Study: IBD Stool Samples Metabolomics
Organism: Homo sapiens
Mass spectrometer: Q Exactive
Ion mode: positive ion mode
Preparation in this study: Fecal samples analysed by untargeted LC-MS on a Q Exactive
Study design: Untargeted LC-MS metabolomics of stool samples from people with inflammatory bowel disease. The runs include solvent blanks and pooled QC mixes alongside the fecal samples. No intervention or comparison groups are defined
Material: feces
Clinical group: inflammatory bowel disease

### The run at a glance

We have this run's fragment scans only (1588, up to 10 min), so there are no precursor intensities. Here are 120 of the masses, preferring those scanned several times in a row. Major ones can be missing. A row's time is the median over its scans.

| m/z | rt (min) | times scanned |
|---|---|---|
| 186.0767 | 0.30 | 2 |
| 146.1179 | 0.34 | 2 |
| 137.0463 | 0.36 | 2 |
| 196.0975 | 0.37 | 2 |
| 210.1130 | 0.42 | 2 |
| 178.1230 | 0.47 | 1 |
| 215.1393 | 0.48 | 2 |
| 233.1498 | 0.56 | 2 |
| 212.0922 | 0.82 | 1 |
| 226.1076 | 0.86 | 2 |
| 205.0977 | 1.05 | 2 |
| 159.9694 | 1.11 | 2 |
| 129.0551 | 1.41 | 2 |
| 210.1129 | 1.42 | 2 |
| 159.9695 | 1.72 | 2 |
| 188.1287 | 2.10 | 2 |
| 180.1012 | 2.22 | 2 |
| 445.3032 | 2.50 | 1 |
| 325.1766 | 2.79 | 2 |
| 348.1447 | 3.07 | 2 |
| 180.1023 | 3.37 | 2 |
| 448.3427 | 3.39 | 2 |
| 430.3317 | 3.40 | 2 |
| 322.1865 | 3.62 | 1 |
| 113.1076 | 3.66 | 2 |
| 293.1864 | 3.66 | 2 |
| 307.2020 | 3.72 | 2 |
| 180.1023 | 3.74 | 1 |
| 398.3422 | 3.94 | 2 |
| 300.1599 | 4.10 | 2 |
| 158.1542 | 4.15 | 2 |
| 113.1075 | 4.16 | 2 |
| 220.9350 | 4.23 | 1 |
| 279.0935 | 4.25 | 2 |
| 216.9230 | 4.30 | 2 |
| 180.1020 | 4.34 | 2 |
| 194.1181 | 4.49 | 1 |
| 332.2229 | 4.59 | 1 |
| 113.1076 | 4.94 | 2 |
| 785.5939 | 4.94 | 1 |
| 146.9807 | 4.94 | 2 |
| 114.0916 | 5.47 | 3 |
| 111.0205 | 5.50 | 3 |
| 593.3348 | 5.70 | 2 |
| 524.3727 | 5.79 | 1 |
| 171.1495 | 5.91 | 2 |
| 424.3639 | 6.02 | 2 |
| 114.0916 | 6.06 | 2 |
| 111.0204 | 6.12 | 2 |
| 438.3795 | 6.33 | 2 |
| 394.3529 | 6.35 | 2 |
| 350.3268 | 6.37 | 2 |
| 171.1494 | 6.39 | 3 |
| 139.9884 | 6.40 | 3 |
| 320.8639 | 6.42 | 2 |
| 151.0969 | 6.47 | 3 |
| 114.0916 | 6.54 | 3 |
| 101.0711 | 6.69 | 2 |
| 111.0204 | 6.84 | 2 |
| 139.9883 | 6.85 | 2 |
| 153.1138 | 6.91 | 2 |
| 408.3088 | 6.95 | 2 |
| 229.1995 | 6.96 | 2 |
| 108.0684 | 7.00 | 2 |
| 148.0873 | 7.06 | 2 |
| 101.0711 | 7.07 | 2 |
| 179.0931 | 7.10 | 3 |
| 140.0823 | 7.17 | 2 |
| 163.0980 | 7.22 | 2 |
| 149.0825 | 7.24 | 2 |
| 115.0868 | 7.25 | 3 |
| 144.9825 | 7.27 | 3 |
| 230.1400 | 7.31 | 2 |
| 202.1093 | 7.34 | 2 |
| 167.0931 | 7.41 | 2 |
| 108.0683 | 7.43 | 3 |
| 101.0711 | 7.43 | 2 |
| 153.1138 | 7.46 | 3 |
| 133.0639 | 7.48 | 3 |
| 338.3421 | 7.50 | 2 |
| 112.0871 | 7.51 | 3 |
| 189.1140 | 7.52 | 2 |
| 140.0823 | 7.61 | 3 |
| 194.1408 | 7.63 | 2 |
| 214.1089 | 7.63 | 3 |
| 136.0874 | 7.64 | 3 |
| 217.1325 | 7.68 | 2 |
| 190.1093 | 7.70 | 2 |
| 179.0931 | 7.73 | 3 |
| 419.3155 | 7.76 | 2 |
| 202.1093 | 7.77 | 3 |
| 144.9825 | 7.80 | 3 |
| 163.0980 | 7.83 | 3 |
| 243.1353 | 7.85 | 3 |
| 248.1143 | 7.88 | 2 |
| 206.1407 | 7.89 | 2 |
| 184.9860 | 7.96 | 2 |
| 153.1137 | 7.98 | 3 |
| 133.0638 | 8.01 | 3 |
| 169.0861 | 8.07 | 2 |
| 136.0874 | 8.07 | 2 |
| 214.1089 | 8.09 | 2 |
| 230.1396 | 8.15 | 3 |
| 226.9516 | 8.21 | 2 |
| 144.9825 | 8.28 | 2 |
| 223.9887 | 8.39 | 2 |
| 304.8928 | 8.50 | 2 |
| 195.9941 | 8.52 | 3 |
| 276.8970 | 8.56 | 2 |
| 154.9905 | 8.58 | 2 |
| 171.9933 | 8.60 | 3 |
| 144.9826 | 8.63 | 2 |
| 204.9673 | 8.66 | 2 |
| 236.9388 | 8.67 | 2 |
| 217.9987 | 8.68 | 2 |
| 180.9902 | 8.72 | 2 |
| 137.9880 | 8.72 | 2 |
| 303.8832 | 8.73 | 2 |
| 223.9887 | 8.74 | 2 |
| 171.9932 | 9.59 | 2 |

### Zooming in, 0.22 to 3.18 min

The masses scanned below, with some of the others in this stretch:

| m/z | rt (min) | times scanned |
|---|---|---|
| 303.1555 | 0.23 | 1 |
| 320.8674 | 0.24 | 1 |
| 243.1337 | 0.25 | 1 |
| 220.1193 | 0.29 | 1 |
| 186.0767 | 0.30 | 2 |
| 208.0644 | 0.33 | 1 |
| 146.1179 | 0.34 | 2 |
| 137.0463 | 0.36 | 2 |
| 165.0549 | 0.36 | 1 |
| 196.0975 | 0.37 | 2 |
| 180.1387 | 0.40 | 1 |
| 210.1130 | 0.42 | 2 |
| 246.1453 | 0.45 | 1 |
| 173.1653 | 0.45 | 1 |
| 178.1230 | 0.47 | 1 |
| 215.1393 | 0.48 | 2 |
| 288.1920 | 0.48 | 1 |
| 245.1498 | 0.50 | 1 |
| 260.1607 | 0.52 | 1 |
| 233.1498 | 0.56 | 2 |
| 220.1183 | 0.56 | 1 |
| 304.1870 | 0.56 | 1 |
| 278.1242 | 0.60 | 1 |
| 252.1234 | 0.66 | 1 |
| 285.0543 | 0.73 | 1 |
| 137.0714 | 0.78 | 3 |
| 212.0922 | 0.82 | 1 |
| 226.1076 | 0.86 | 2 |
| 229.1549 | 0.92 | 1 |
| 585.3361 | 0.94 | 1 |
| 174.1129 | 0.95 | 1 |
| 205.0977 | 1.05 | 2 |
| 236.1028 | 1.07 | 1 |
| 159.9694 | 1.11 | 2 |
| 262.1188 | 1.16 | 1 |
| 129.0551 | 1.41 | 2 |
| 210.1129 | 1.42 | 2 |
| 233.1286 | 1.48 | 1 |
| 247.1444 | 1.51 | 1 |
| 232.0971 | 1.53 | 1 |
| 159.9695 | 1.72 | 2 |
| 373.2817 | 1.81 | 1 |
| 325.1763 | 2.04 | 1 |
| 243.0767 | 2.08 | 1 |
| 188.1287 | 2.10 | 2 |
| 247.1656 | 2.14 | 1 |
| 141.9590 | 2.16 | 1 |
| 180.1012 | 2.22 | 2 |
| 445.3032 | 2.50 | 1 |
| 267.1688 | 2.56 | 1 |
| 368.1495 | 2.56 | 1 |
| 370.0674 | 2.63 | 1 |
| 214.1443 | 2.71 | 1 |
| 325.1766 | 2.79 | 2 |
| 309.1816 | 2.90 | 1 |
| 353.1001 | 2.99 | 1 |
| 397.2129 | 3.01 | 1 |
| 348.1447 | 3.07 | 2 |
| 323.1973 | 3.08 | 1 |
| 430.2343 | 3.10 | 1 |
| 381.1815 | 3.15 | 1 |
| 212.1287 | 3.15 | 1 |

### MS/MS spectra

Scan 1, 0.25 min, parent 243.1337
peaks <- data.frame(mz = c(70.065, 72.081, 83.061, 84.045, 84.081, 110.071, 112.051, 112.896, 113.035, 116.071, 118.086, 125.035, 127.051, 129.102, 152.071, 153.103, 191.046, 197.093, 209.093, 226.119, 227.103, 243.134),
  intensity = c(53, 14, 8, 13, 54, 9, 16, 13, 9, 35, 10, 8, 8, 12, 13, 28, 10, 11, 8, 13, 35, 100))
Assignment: Best ion formula, uncertain: C11H19N2O4+. This ion alone may not settle the call.
Peaks: 243.134 C11H19N2O4+ (precursor) | 227.103 C10H15N2O4+ loss of CH4 | 209.093 C10H13N2O3+ | 197.093 C9H13N2O3+ loss of C2H6O | 153.103 C8H13N2O+ loss of C3H6O3 | 152.071 C8H10NO2+ loss of C3H9NO2 | 129.102 C6H13N2O+ | 127.051 C5H7N2O2+ | 125.035 C5H5N2O2+ | 118.086 C5H12NO2+ | 116.071 C5H10NO2+ | 113.035 C4H5N2O2+ | 84.081 C5H10N+ | 84.045 C4H6NO+ | 83.061 C4H7N2+ | 72.081 C4H10N+ | 70.065 C4H8N+

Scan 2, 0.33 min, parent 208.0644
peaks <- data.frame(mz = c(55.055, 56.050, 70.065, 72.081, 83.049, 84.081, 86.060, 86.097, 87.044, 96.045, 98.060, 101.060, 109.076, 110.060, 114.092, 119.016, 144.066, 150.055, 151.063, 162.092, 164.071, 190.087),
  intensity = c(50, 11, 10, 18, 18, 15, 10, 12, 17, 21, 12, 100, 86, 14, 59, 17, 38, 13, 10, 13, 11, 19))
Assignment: Best ion formula, uncertain: C7H14NO4S+.
Peaks: 144.066 C6H10NO3+ loss of CH4OS | 119.016 C4H7O2S+ loss of C3H7NO2 | 114.092 C6H12NO+ loss of CH2O3S | 110.060 C6H8NO+ | 101.060 C5H9O2+ | 98.060 C5H8NO+ | 96.045 C5H6NO+ | 87.044 C4H7O2+ | 86.097 C5H12N+ | 86.060 C4H8NO+ | 84.081 C5H10N+ | 83.049 C5H7O+ | 72.081 C4H10N+ | 70.065 C4H8N+ | 56.050 C3H6N+ | 55.055 C4H7+

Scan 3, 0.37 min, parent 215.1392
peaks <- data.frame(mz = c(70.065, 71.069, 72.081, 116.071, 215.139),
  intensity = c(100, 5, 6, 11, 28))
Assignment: Ion C10H19N2O3+, likely [M+H]+ of C10H18N2O3; structure open. Likely class: Carboxylic acids and derivatives.
Peaks: 215.139 C10H19N2O3+ (precursor) | 116.071 C5H10NO2+ loss of C5H9NO | 72.081 C4H10N+ | 70.065 C4H8N+
Ranked candidates for C10H18N2O3 [M+H]+: H-Pro-Val-OH, CC(C)C(NC(=O)C1CCCN1)C(=O)O 0.16 | not listed 0.84

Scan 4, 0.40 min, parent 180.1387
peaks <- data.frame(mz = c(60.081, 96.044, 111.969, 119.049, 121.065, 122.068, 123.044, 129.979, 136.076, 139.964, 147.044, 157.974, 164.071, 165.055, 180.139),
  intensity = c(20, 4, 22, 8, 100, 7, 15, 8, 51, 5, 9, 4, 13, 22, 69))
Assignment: [M]+ of C11H18NO, probably Candicine, C[N+](C)(C)CCc1ccc(O)cc1. Likely class: Benzene and substituted derivatives.
Peaks: 180.139 C11H18NO+ (precursor) | 136.076 C8H10NO+ loss of C3H8 | 121.065 C8H9O+ from *CCc1ccc(O)cc1 | 96.044 C5H6NO+ loss of C6H12 | 60.081 C3H10N+ protonated trimethylamine
Ranked candidates for C11H18NO [M]+: Candicine, C[N+](C)(C)CCc1ccc(O)cc1 0.78 | not listed 0.22

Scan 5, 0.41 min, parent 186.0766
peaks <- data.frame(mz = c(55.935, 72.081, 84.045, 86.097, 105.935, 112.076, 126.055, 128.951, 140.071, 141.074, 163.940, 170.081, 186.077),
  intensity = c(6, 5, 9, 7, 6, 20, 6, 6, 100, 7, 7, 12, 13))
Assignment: The ion is C8H12NO4+.
Peaks: 186.077 C8H12NO4+ (precursor) | 140.071 C7H10NO2+ loss of CH2O2 | 126.055 C6H8NO2+ loss of C2H4O2 | 112.076 C6H10NO+ loss of C2H2O3 | 86.097 C5H12N+ loss of C3O4 | 84.045 C4H6NO+ | 72.081 C4H10N+

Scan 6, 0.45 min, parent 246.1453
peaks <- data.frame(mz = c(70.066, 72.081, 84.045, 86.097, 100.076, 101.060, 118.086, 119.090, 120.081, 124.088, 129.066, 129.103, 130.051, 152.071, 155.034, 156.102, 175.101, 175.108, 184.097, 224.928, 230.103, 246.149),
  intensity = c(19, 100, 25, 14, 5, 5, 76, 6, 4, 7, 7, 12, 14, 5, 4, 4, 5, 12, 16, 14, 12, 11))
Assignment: Ion C10H20N3O4+, likely [M+H]+ of C10H19N3O4; structure open.
Peaks: 184.097 C9H14NO3+ loss of CH6N2O | 175.108 C7H15N2O3+ loss of C3H5NO | 156.102 C8H14NO2+ loss of C2H6N2O2 | 152.071 C8H10NO2+ | 130.051 C5H8NO3+ | 129.103 C6H13N2O+ | 129.066 C5H9N2O2+ | 124.088 C6H10N3+ | 120.081 C8H10N+ | 118.086 C5H12NO2+ | 101.060 C5H9O2+ | 100.076 C5H10NO+ | 86.097 C5H12N+ | 84.045 C4H6NO+ | 72.081 C4H10N+ | 70.066 C4H8N+
Ranked candidates for C10H19N3O4 [M+H]+: Ala-Gly-Val, CC(N)C(=O)NCC(=O)NC(C(=O)O)C(C)C 0.16 | not listed 0.84

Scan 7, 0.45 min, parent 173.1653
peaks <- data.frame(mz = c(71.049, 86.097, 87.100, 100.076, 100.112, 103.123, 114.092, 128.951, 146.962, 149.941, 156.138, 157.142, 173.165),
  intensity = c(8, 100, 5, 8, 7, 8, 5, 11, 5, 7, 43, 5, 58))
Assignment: Ion C9H21N2O+, likely [M+H]+ of C9H20N2O; structure open.
Peaks: 173.165 C9H21N2O+ (precursor) | 156.138 C9H18NO+ loss of NH3 | 114.092 C6H12NO+ loss of C3H9N | 103.123 C5H15N2+ loss of C4H6O | 100.112 C6H14N+ loss of C3H7NO | 100.076 C5H10NO+ loss of C4H11N | 86.097 C5H12N+ loss of C4H9NO | 71.049 C4H7O+

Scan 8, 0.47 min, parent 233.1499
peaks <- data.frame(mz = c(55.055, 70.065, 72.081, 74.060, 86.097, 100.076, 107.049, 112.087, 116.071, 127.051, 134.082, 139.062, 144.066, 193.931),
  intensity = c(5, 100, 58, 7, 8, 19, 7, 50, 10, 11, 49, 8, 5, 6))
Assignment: Ion C10H21N2O4+, likely [M+H]+ of C10H20N2O4; structure open. Likely class: Carboxylic acids and derivatives.
Peaks: 144.066 C6H10NO3+ loss of C4H11NO | 134.082 C5H12NO3+ loss of C5H9NO | 127.051 C5H7N2O2+ | 116.071 C5H10NO2+ | 107.049 C7H7O+ | 100.076 C5H10NO+ | 86.097 C5H12N+ | 74.060 C3H8NO+ | 72.081 C4H10N+ | 70.065 C4H8N+ | 55.055 C4H7+
Ranked candidates for C10H20N2O4 [M+H]+: CC(C)C(N)C(=O)NC(C(=O)O)C(C)CO (in silico) 0.10 | not listed 0.90

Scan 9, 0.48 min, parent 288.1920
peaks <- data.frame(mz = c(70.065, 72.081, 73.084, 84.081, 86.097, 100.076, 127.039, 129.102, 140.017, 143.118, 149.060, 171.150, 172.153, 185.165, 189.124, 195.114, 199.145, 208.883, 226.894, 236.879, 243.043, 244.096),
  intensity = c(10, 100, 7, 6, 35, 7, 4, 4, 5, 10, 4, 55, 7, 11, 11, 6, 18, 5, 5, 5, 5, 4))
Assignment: Ion C13H26N3O4+, likely [M+H]+ of C13H25N3O4; structure open.
Peaks: 199.145 C10H19N2O2+ loss of C3H7NO2 | 195.114 C10H15N2O2+ | 189.124 C8H17N2O3+ loss of C5H9NO | 185.165 C10H21N2O+ | 171.150 C9H19N2O+ | 149.060 C9H9O2+ | 143.118 C7H15N2O+ | 129.102 C6H13N2O+ | 127.039 C6H7O3+ | 100.076 C5H10NO+ | 86.097 C5H12N+ | 84.081 C5H10N+ | 72.081 C4H10N+ | 70.065 C4H8N+
Ranked candidates for C13H25N3O4 [M+H]+: Val-Val-Ala, CC(NC(=O)C(NC(=O)C(N)C(C)C)C(C)C)C(=O)O 0.27 | Val-Ala-Val, CC(NC(=O)C(N)C(C)C)C(=O)NC(C(=O)O)C(C)C 0.07 | not listed 0.66

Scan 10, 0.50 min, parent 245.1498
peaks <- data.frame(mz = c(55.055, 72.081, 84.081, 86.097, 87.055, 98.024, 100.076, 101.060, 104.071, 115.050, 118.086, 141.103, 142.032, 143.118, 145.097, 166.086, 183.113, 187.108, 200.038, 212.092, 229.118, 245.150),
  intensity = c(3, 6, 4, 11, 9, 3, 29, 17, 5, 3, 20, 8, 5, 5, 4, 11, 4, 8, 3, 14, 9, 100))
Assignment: The ion is C11H21N2O4+. Likely class: Carboxylic acids and derivatives.
Peaks: 245.150 C11H21N2O4+ (precursor) | 229.118 C10H17N2O4+ loss of CH4 | 187.108 C8H15N2O3+ loss of C3H6O | 183.113 C9H15N2O2+ loss of C2H6O2 | 166.086 C9H12NO2+ | 145.097 C6H13N2O2+ | 143.118 C7H15N2O+ | 141.103 C7H13N2O+ | 118.086 C5H12NO2+ | 115.050 C4H7N2O2+ | 104.071 C4H10NO2+ | 101.060 C5H9O2+ | 100.076 C5H10NO+ | 98.024 C4H4NO2+ | 87.055 C3H7N2O+ | 86.097 C5H12N+ | 84.081 C5H10N+ | 72.081 C4H10N+ | 55.055 C4H7+

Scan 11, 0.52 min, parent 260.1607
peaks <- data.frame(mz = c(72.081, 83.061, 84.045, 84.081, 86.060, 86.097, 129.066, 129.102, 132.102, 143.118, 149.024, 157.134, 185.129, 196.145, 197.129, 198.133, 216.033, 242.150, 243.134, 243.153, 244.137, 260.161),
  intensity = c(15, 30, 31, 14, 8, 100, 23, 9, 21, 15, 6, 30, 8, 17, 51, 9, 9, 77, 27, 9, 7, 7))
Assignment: Ion C11H22N3O4+, likely [M+H]+ of C11H21N3O4; structure open. Likely class: Carboxylic acids and derivatives.
Peaks: 260.161 C11H22N3O4+ (precursor) | 243.134 C11H19N2O4+ loss of NH3 | 242.150 C11H20N3O3+ loss of H2O | 197.129 C10H17N2O2+ loss of CH5NO2 | 196.145 C10H18N3O+ loss of CH2O2 + H2O | 185.129 C9H17N2O2+ loss of C2H5NO2 | 157.134 C8H17N2O+ | 143.118 C7H15N2O+ | 132.102 C6H14NO2+ | 129.102 C6H13N2O+ | 129.066 C5H9N2O2+ | 86.097 C5H12N+ | 86.060 C4H8NO+ | 84.081 C5H10N+ | 84.045 C4H6NO+ | 83.061 C4H7N2+ | 72.081 C4H10N+
Ranked candidates for C11H21N3O4 [M+H]+: Gln-Ile, CCC(C)C(NC(=O)C(N)CCC(N)=O)C(=O)O 0.10 | Gln-Leu, CC(C)CC(NC(=O)C(N)CCC(N)=O)C(=O)O 0.06 | not listed 0.84

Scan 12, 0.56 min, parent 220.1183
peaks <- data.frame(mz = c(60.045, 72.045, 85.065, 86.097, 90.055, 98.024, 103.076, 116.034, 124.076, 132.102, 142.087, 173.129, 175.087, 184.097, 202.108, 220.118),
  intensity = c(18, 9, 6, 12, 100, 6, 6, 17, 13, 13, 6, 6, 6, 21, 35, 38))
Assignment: C9H17NO5, seen as [M+H]+. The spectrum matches pantothenic acid, CC(C)(CO)C(O)C(=O)NCCC(=O)O (MSI level 2). Belongs to Organooxygen compounds.
Peaks: 220.118 C9H18NO5+ (precursor) | 202.108 C9H16NO4+ loss of H2O | 184.097 C9H14NO3+ loss of 2 H2O | 142.087 C7H12NO2+ loss of C2H6O3 | 124.076 C7H10NO+ | 116.034 C4H6NO3+ from *C(=O)NCCC(=O)O | 103.076 C5H11O2+ from *C(O)C(C)(C)CO | 98.024 C4H4NO2+ | 90.055 C3H8NO2+ | 86.097 C5H12N+ | 85.065 C5H9O+ | 72.045 C3H6NO+

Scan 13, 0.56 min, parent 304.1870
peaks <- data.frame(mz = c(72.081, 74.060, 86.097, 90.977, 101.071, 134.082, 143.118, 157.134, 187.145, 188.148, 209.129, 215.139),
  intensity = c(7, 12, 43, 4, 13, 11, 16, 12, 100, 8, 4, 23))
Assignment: Ion C13H26N3O5+, likely [M+H]+ of C13H25N3O5; structure open. Likely class: Polypeptides.
Peaks: 215.139 C10H19N2O3+ loss of C3H7NO2 | 209.129 C11H17N2O2+ | 187.145 C9H19N2O2+ | 157.134 C8H17N2O+ | 143.118 C7H15N2O+ | 134.082 C5H12NO3+ | 101.071 C4H9N2O+ | 86.097 C5H12N+ | 74.060 C3H8NO+ | 72.081 C4H10N+
Ranked candidates for C13H25N3O5 [M+H]+: Thr-Leu-Ala, CC(C)CC(NC(=O)C(N)C(C)O)C(=O)NC(C)C(=O)O 0.29 | Thr-Ile-Ala, CCC(C)C(NC(=O)C(N)C(C)O)C(=O)NC(C)C(=O)O 0.12 | not listed 0.59

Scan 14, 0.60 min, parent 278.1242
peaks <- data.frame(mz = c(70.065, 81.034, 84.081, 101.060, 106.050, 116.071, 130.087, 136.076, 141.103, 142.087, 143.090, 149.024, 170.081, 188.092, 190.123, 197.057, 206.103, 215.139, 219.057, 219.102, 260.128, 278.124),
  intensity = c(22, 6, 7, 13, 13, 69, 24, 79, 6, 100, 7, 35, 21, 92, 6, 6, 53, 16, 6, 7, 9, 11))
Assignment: Ion C11H20NO7+, likely [M+H]+ of C11H19NO7; structure open.
Peaks: 278.124 C11H20NO7+ (precursor) | 206.103 C8H16NO5+ loss of C3H4O2 | 188.092 C8H14NO4+ loss of C3H6O3 | 170.081 C8H12NO3+ | 149.024 C8H5O3+ | 142.087 C7H12NO2+ | 136.076 C8H10NO+ | 130.087 C6H12NO2+ | 116.071 C5H10NO2+ | 106.050 C3H8NO3+ | 101.060 C5H9O2+ | 84.081 C5H10N+ | 81.034 C5H5O+ | 70.065 C4H8N+

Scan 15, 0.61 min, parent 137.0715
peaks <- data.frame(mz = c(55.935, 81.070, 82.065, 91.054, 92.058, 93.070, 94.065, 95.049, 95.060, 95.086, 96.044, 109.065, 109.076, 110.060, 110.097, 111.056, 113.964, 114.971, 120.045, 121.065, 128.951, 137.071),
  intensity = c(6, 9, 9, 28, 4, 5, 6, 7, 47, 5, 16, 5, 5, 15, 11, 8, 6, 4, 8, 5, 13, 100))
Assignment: The ion is C7H9N2O+.
Peaks: 137.071 C7H9N2O+ (precursor) | 120.045 C7H6NO+ loss of NH3 | 111.056 C5H7N2O+ loss of C2H2 | 110.060 C6H8NO+ loss of HCN | 109.076 C6H9N2+ loss of CO | 96.044 C5H6NO+ loss of C2H3N | 95.060 C5H7N2+ loss of C2H2O | 95.049 C6H7O+ loss of CH2N2 | 94.065 C6H8N+ loss of HNCO | 82.065 C5H8N+ loss of C2HNO | 81.070 C6H9+ loss of CN2O

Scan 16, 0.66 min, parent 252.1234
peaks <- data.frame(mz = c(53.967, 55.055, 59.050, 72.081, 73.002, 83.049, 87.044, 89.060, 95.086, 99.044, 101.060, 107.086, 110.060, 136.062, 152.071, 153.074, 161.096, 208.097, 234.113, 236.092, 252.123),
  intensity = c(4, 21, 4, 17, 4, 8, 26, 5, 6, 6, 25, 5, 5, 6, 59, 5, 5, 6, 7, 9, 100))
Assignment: The ion is C13H18NO4+.
Peaks: 252.123 C13H18NO4+ (precursor) | 236.092 C12H14NO4+ loss of CH4 | 234.113 C13H16NO3+ loss of H2O | 208.097 C11H14NO3+ loss of C2H4O | 161.096 C11H13O+ loss of C2H5NO3 | 152.071 C8H10NO2+ | 110.060 C6H8NO+ | 107.086 C8H11+ | 101.060 C5H9O2+ | 99.044 C5H7O2+ | 95.086 C7H11+ | 89.060 C4H9O2+ | 87.044 C4H7O2+ | 83.049 C5H7O+ | 72.081 C4H10N+ | 59.050 C3H7O+ | 55.055 C4H7+

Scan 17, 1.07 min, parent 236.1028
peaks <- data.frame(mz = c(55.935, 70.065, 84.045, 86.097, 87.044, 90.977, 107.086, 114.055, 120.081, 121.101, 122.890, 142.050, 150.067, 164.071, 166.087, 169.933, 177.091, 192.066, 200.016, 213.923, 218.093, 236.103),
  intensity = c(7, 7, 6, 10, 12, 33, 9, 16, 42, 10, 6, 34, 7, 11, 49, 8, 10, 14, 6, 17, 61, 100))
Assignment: Ion C11H14N3O3+, likely [M+H]+ of C11H13N3O3; structure open.
Peaks: 236.103 C11H14N3O3+ (precursor) | 218.093 C11H12N3O2+ loss of H2O | 192.066 C10H10NO3+ loss of CH4N2 | 166.087 C9H12NO2+ loss of C2H2N2O | 164.071 C9H10NO2+ loss of C2H4N2O | 150.067 C7H8N3O+ loss of C4H6O2 | 142.050 C6H8NO3+ loss of C5H6N2 | 121.101 C9H13+ | 120.081 C8H10N+ | 114.055 C5H8NO2+ | 107.086 C8H11+ | 87.044 C4H7O2+ | 84.045 C4H6NO+ | 70.065 C4H8N+
Ranked candidates for C11H13N3O3 [M+H]+: 4-[(2-oxo-1,3-dihydrobenzimidazol-5-yl)amino]butanoic acid, O=C(O)CCCNc1ccc2[nH]c(=O)[nH]c2c1 0.17 | not listed 0.83

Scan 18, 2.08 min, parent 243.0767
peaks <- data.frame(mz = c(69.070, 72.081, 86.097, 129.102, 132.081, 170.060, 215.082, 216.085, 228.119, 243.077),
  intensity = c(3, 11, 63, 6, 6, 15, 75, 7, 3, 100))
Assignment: Ion C13H11N2O3+, likely [M+H]+ of C13H10N2O3; structure open. A better scan would help confirm this.
Peaks: 243.077 C13H11N2O3+ (precursor) | 215.082 C12H11N2O2+ loss of CO | 170.060 C11H8NO+ loss of C2H3NO2

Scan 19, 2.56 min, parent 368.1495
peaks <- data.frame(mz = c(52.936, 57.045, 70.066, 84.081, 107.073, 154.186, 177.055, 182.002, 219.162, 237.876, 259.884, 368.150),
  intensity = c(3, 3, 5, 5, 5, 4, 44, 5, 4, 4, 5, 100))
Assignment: Best ion formula, uncertain: C21H22NO5+.
Peaks: 368.150 C21H22NO5+ (precursor) | 177.055 C10H9O3+ | 107.073 C7H9N+• | 84.081 C5H10N+ | 70.066 C4H8N+

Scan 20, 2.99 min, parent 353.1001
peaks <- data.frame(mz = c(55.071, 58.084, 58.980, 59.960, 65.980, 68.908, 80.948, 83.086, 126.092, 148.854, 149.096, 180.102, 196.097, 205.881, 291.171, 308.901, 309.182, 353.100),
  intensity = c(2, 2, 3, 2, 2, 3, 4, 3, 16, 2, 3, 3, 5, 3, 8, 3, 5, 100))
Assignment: The ion is C18H18NaO6+. This ion alone may not settle the call.

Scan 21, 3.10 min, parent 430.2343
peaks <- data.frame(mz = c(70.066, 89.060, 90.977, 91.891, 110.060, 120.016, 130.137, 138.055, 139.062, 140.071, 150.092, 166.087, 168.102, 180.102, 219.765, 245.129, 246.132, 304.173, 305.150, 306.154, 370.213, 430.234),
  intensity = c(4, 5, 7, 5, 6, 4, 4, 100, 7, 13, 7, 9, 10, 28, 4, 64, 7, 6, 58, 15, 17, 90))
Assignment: Ion C23H32N3O5+, likely [M+H]+ of C23H31N3O5; structure open.
Peaks: 430.234 C23H32N3O5+ (precursor) | 370.213 C21H28N3O3+ loss of C2H4O2 | 305.150 C16H21N2O4+ | 245.129 C14H17N2O2+ | 180.102 C10H14NO2+ | 168.102 C9H14NO2+ | 166.087 C9H12NO2+ | 150.092 C9H12NO+ | 140.071 C7H10NO2+ | 138.055 C7H8NO2+ | 110.060 C6H8NO+ | 70.066 C4H8N+

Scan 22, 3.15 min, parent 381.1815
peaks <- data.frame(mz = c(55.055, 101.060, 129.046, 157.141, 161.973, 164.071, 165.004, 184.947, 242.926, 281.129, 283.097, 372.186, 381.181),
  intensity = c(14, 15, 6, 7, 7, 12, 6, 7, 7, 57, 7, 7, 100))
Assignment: Ion C22H25N2O4+, likely [M+H]+ of C22H24N2O4; structure open.
Peaks: 381.181 C22H25N2O4+ (precursor) | 283.097 C17H15O4+ loss of C5H10N2 | 281.129 C17H17N2O2+ | 164.071 C9H10NO2+ | 129.046 C8H5N2+ | 101.060 C5H9O2+ | 55.055 C4H7+

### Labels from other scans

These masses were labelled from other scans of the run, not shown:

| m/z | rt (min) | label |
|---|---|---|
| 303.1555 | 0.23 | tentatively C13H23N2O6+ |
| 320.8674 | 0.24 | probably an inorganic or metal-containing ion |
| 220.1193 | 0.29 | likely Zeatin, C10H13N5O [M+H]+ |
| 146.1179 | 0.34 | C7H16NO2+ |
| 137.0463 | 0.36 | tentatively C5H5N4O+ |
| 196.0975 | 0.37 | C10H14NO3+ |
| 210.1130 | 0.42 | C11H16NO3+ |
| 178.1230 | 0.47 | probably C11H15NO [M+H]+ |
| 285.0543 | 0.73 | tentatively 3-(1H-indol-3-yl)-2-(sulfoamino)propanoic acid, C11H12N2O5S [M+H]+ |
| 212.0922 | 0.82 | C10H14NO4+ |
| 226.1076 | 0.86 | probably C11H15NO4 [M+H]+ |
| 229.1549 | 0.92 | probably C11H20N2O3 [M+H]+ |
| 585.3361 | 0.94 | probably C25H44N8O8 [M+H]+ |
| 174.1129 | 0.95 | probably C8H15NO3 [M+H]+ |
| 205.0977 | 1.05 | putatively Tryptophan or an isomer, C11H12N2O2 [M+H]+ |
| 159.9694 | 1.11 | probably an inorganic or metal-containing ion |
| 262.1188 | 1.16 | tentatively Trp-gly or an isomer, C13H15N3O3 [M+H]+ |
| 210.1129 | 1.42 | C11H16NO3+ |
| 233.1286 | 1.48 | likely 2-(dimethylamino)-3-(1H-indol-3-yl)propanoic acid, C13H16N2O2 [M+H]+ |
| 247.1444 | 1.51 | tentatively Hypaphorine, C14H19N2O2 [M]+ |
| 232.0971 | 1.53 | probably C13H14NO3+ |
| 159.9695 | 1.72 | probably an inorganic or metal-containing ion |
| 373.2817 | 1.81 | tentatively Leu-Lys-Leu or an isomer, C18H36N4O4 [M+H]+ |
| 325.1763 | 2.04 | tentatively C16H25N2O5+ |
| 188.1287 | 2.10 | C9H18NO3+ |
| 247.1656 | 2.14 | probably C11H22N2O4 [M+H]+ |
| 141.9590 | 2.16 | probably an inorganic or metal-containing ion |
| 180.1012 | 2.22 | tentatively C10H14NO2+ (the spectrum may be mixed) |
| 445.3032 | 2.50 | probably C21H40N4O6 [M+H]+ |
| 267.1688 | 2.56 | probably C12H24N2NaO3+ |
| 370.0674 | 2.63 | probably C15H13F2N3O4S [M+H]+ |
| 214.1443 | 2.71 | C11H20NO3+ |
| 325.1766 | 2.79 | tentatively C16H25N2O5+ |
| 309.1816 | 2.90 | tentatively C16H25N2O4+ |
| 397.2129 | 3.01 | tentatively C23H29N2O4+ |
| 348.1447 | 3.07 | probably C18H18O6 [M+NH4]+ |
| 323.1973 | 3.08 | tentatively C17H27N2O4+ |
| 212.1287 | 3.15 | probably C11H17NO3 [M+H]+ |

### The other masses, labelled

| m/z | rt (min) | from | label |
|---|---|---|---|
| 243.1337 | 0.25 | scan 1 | tentatively C11H19N2O4+ |
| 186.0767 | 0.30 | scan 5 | C8H12NO4+ |
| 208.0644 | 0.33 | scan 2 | tentatively C7H14NO4S+ |
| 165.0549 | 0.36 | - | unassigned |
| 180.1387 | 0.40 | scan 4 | likely Candicine, C11H18NO [M]+ |
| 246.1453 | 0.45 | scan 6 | probably C10H19N3O4 [M+H]+ |
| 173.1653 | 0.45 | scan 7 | probably C9H20N2O [M+H]+ |
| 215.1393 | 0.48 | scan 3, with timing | probably [M+H-H2O]+ of the molecule that gives 233.1498 (C10H20N2O4) |
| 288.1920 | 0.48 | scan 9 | probably C13H25N3O4 [M+H]+ |
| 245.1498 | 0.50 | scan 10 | C11H21N2O4+ |
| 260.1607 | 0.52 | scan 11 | probably C11H21N3O4 [M+H]+ |
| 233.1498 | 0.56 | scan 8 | probably C10H20N2O4 [M+H]+ |
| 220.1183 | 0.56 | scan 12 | putatively pantothenic acid, C9H17NO5 [M+H]+ |
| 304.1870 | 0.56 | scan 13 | probably C13H25N3O5 [M+H]+ |
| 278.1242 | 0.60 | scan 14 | probably C11H19NO7 [M+H]+ |
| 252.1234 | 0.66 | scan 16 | C13H18NO4+ |
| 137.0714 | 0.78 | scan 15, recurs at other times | C7H9N2O+ (perhaps background, or a peak's tail) |
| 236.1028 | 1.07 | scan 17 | probably C11H13N3O3 [M+H]+ |
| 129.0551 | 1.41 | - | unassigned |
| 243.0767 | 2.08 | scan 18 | probably C13H10N2O3 [M+H]+ |
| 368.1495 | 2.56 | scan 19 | tentatively C21H22NO5+ |
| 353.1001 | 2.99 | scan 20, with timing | probably [M+Na]+ of the molecule that gives 348.1447 (C18H18O6) |
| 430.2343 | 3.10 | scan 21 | probably C23H31N3O5 [M+H]+ |
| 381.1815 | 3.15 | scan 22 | probably C22H24N2O4 [M+H]+ |

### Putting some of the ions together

- At 0.56 min, 2 masses probably come from one molecule, C10H20N2O4: 233.1498 [M+H]+ and 215.1393 [M+H-H2O]+.
- At 3.07 min, 2 masses probably come from one molecule, C18H18O6: 348.1447 [M+NH4]+ and 353.1001 [M+Na]+.